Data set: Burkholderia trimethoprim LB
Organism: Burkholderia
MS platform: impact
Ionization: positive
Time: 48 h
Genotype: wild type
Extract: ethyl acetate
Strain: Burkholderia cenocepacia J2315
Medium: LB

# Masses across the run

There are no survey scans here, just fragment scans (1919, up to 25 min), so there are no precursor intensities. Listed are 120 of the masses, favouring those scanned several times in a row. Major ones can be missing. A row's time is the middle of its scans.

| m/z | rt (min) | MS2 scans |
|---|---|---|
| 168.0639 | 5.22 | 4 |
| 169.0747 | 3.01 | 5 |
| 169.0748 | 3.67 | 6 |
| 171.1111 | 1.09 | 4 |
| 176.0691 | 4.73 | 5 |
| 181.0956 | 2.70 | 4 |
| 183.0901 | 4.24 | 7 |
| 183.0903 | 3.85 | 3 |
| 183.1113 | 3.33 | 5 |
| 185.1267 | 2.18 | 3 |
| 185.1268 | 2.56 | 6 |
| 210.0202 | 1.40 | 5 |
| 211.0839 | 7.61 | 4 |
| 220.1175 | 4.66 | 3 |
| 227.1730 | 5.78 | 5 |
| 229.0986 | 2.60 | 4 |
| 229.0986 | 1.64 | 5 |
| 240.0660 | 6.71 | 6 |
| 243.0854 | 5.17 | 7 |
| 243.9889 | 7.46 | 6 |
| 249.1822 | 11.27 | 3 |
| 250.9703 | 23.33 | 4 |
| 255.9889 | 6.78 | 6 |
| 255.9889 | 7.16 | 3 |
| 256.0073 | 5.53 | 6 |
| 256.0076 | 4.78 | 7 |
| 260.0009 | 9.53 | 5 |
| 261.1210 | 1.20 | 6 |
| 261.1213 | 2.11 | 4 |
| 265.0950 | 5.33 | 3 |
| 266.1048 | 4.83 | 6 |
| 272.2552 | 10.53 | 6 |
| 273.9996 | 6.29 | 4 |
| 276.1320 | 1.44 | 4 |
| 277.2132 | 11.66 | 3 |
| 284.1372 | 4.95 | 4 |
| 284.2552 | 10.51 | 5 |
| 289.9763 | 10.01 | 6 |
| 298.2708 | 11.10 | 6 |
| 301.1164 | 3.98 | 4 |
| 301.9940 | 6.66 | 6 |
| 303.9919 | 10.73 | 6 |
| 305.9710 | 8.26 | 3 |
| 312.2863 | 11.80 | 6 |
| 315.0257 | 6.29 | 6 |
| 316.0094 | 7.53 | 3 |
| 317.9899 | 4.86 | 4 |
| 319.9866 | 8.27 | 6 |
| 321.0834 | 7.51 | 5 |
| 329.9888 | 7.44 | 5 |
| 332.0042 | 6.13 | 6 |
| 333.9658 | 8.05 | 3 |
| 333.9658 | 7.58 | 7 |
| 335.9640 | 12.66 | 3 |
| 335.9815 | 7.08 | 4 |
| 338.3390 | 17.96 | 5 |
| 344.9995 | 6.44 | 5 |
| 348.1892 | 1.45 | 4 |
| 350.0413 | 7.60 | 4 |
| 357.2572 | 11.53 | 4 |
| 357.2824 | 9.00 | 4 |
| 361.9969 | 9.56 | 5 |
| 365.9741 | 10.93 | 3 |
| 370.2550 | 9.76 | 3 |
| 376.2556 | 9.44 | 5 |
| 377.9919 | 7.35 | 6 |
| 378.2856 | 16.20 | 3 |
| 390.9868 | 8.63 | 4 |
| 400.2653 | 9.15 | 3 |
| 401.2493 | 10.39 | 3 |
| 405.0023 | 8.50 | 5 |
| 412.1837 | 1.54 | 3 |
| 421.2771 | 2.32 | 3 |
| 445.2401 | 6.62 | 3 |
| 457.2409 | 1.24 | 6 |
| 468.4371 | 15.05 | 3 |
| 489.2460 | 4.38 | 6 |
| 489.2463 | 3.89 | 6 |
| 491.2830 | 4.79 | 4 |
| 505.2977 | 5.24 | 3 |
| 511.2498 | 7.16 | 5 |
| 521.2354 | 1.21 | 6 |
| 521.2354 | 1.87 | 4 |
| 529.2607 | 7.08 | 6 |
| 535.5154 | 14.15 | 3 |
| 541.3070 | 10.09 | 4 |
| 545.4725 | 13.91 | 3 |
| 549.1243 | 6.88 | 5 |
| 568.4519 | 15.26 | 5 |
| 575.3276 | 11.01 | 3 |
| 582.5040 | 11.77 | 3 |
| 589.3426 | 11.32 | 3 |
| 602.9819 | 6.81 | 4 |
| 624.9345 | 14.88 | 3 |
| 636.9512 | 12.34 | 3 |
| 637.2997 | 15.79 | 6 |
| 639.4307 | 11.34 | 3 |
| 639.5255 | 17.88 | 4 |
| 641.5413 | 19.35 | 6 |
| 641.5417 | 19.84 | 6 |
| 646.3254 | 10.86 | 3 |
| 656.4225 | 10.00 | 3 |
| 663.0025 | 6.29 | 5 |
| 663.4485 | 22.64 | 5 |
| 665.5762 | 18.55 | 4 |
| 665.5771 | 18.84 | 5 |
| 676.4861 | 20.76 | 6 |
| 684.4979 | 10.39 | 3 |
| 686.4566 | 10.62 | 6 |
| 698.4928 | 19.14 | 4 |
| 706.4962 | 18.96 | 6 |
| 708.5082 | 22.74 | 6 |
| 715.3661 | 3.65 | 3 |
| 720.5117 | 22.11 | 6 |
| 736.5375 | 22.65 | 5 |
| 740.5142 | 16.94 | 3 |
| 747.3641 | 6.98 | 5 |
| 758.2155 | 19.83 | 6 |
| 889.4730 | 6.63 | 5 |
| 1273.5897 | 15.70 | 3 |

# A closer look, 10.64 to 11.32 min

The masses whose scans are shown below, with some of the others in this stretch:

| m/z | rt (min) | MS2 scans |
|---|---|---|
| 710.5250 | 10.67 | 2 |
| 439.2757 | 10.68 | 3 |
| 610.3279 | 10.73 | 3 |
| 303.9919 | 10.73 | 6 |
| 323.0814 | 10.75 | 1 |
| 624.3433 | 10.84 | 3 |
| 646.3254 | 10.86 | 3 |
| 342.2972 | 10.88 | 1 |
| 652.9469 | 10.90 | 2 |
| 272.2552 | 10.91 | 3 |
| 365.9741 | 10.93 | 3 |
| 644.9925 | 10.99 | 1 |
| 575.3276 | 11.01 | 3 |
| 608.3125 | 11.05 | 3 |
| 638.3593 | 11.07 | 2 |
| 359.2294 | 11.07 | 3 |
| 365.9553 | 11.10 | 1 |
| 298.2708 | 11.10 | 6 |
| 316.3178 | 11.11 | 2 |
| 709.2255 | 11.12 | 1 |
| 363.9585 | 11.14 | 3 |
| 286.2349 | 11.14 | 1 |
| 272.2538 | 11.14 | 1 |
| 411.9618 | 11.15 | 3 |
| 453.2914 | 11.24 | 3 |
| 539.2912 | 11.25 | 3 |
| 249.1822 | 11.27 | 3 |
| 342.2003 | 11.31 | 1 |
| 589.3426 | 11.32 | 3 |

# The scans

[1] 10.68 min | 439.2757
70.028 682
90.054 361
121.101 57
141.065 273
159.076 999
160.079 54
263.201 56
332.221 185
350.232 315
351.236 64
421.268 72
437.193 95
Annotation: Ion formula probably C23H39N2O6+. Estimated probability 0.88.
Peak assignments:
  421.268: C23H37N2O5+ (H2O lost)
  350.232: C20H32NO4+ (C3H7NO2 lost)
  332.221: C20H30NO3+
  159.076: C6H11N2O3+
  141.065: C6H9N2O2+
  121.101: C9H13+
  90.054: C3H8NO2+
  70.028: C3H4NO+

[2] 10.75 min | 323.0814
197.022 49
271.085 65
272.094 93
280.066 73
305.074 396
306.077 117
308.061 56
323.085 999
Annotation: Ion C18H15N2O2S+, likely [M+H]+ of C18H14N2O2S; structure open. Estimated probability 0.90.
Peak assignments:
  323.085: C18H15N2O2S+ precursor
  308.061: C17H12N2O2S+•
  305.074: C18H13N2OS+ (H2O lost)
  280.066: C16H12N2OS+•
  272.094: C18H12N2O+•
  271.085: C18H11N2O+

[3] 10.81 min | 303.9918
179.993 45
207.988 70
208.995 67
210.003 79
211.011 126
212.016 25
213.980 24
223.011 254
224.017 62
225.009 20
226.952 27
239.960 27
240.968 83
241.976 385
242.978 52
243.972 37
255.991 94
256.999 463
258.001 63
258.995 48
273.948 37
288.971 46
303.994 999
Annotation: Ion C10H10NO6S2+; neutral C10H9NO6S2, RDBE 7; structure open.
Peak assignments:
  303.994: C10H10NO6S2+ precursor
  258.995: C9H9NO4S2+•
  256.999: C9H7NO6S+•
  255.991: C9H6NO6S+ (CH4S lost)
  243.972: C8H6NO4S2+ (C2H4O2 lost)
  213.980: C7H4NO5S+ (C3H6OS lost)

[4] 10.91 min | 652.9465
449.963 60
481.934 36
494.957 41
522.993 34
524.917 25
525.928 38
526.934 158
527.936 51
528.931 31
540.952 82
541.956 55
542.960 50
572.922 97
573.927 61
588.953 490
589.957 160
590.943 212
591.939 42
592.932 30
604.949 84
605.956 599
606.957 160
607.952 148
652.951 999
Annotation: Likely inorganic or metal-containing ion. Estimated probability 0.80.

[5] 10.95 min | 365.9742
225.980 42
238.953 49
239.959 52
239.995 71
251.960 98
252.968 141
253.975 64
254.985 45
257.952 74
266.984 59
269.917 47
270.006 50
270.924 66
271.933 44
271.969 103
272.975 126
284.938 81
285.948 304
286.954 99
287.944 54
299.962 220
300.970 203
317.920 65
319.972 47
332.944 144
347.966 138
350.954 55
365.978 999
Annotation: Likely inorganic or metal-containing ion. Estimated probability 0.80.

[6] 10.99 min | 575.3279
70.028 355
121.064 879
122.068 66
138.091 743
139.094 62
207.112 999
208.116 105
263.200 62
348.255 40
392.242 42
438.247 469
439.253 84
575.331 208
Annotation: Fragments with one fitting formula: 138.091 C8H12NO+, 70.028 C3H4NO+. No confident formula. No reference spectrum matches.

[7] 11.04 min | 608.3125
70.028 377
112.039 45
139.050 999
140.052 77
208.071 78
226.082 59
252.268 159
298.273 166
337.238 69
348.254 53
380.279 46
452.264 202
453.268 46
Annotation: Fragments with one fitting formula: 139.050 C6H7N2O2+, 70.028 C3H4NO+. Ranked ion formulas (unconfirmed): C30H46N3O10+ 0.18. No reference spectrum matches.

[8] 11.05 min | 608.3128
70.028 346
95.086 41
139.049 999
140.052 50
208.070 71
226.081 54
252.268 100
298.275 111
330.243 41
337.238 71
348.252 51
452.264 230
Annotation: Fragments with one fitting formula: 139.049 C6H7N2O2+, 70.028 C3H4NO+. No confident formula. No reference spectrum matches.

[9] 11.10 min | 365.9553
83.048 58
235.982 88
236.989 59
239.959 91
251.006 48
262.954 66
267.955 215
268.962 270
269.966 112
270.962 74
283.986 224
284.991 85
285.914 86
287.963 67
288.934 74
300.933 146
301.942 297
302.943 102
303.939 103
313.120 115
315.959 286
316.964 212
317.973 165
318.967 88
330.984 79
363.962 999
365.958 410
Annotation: Likely inorganic or metal-containing ion. Estimated probability 0.65.

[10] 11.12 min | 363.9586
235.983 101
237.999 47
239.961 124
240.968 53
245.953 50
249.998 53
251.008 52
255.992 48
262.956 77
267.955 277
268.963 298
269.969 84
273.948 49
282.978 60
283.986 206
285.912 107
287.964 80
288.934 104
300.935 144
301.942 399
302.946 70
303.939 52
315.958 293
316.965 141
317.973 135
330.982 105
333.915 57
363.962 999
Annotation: Likely inorganic or metal-containing ion. Estimated probability 0.80.

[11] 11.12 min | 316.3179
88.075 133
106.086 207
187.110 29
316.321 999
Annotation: The ion is C19H42NO2+. Estimated probability 0.96.
Peak assignments:
  316.321: C19H42NO2+ precursor
  106.086: C4H12NO2+
  88.075: C4H10NO+

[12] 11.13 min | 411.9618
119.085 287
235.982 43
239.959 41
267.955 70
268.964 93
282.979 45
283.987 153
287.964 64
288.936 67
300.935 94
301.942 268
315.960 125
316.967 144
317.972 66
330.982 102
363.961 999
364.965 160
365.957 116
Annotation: Likely inorganic or metal-containing ion. Estimated probability 0.80.

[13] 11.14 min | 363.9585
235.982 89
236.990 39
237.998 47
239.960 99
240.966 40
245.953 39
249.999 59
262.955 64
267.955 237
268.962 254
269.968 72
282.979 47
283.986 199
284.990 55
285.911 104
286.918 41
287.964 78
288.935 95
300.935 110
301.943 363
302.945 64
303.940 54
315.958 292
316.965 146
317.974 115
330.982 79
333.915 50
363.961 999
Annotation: Likely inorganic or metal-containing ion. Estimated probability 0.80.

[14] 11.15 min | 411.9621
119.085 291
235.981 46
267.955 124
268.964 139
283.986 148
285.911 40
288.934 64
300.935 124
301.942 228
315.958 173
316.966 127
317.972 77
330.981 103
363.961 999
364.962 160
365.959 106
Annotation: Likely inorganic or metal-containing ion. Estimated probability 0.80.

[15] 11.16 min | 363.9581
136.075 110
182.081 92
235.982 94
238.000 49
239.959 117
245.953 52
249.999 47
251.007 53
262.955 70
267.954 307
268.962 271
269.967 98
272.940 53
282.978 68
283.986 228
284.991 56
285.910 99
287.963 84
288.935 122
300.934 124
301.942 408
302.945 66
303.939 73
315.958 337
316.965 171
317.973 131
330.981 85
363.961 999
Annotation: Likely inorganic or metal-containing ion. Estimated probability 0.80.

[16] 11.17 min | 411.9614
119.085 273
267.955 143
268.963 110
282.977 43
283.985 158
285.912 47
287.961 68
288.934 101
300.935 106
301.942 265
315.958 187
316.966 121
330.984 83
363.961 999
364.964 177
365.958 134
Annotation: Likely inorganic or metal-containing ion. Estimated probability 0.80.

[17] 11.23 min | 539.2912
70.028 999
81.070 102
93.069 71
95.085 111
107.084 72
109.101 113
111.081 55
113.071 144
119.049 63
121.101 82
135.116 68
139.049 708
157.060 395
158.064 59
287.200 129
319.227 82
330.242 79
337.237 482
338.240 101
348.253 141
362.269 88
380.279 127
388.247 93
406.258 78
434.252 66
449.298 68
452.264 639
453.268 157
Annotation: Ion formula probably C27H43N2O9+. Estimated probability 0.59.
Peak assignments:
  452.264: C24H38NO7+ (C3H5NO2 lost)
  449.298: C25H41N2O5+ (C2H2O4 lost)
  434.252: C24H36NO6+
  406.258: C23H36NO5+
  388.247: C23H34NO4+
  380.279: C22H38NO4+
  362.269: C22H36NO3+
  348.253: C21H34NO3+
  337.237: C20H33O4+
  330.242: C21H32NO2+
  319.227: C20H31O3+
  287.200: C19H27O2+
  157.060: C6H9N2O3+
  139.049: C6H7N2O2+
  135.116: C10H15+
  121.101: C9H13+
  119.049: C8H7O+
  113.071: C5H9N2O+
  111.081: C7H11O+
  109.101: C8H13+
  107.084: C8H11+
  95.085: C7H11+
  93.069: C7H9+
  81.070: C6H9+
  70.028: C3H4NO+

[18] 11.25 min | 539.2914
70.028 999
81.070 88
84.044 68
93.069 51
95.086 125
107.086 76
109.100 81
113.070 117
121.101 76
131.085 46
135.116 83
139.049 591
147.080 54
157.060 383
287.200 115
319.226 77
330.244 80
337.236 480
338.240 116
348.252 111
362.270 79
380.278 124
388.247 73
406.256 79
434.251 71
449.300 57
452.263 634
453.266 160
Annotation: Ion formula probably C27H43N2O9+. Estimated probability 0.59.
Peak assignments:
  452.263: C24H38NO7+ (C3H5NO2 lost)
  449.300: C25H41N2O5+ (C2H2O4 lost)
  434.251: C24H36NO6+
  406.256: C23H36NO5+
  388.247: C23H34NO4+
  380.278: C22H38NO4+
  348.252: C21H34NO3+
  337.236: C20H33O4+
  319.226: C20H31O3+
  287.200: C19H27O2+
  157.060: C6H9N2O3+
  147.080: C10H11O+
  139.049: C6H7N2O2+
  135.116: C10H15+
  131.085: C10H11+
  121.101: C9H13+
  113.070: C5H9N2O+
  109.100: C8H13+
  107.086: C8H11+
  95.086: C7H11+
  93.069: C7H9+
  84.044: C4H6NO+
  81.070: C6H9+
  70.028: C3H4NO+

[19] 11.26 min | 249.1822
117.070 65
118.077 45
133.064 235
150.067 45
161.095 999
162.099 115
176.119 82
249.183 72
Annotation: Ion C16H25O2+, likely [M+H]+ of C16H24O2; structure open. Estimated probability 0.89. Class: Organooxygen compounds.
Peak assignments:
  249.183: C16H25O2+ precursor
  161.095: C11H13O+ (C5H12O lost)
  133.064: C9H9O+
  117.070: C9H9+

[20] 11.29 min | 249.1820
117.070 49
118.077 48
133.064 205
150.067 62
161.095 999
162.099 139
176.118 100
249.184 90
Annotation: Ion C16H25O2+, likely [M+H]+ of C16H24O2; structure open. Estimated probability 0.89. Class: Organooxygen compounds.
Peak assignments:
  249.184: C16H25O2+ precursor
  176.118: C12H16O+•
  161.095: C11H13O+ (C5H12O lost)
  133.064: C9H9O+
  117.070: C9H9+

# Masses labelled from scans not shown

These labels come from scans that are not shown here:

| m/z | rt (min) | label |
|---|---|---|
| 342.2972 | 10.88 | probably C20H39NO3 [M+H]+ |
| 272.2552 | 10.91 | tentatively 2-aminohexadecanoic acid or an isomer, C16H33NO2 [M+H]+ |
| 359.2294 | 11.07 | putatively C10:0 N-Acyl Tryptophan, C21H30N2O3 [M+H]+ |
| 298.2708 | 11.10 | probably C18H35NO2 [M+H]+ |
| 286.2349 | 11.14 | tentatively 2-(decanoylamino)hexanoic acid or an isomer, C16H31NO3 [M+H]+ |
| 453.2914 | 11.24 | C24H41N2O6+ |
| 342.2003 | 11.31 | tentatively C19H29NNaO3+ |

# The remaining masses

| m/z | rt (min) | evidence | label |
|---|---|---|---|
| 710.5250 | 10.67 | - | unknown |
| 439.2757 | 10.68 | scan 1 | tentatively C23H39N2O6+ |
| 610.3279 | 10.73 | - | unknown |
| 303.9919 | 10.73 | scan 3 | C10H10NO6S2+ |
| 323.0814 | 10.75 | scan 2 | probably C18H14N2O2S [M+H]+ |
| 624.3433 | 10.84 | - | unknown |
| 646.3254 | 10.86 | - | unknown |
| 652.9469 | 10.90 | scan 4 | probably an inorganic or metal-containing ion |
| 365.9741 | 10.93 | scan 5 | probably an inorganic or metal-containing ion |
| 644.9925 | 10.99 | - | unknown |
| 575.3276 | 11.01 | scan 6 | unknown |
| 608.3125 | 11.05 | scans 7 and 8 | unknown |
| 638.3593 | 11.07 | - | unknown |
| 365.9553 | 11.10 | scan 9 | probably an inorganic or metal-containing ion |
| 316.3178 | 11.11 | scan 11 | C19H42NO2+ |
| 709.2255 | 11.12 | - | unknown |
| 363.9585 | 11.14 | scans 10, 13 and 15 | probably an inorganic or metal-containing ion |
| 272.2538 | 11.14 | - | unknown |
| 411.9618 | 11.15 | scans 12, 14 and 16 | probably an inorganic or metal-containing ion |
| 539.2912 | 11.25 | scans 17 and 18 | tentatively C27H43N2O9+ |
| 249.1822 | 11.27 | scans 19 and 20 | probably C16H24O2 [M+H]+ |
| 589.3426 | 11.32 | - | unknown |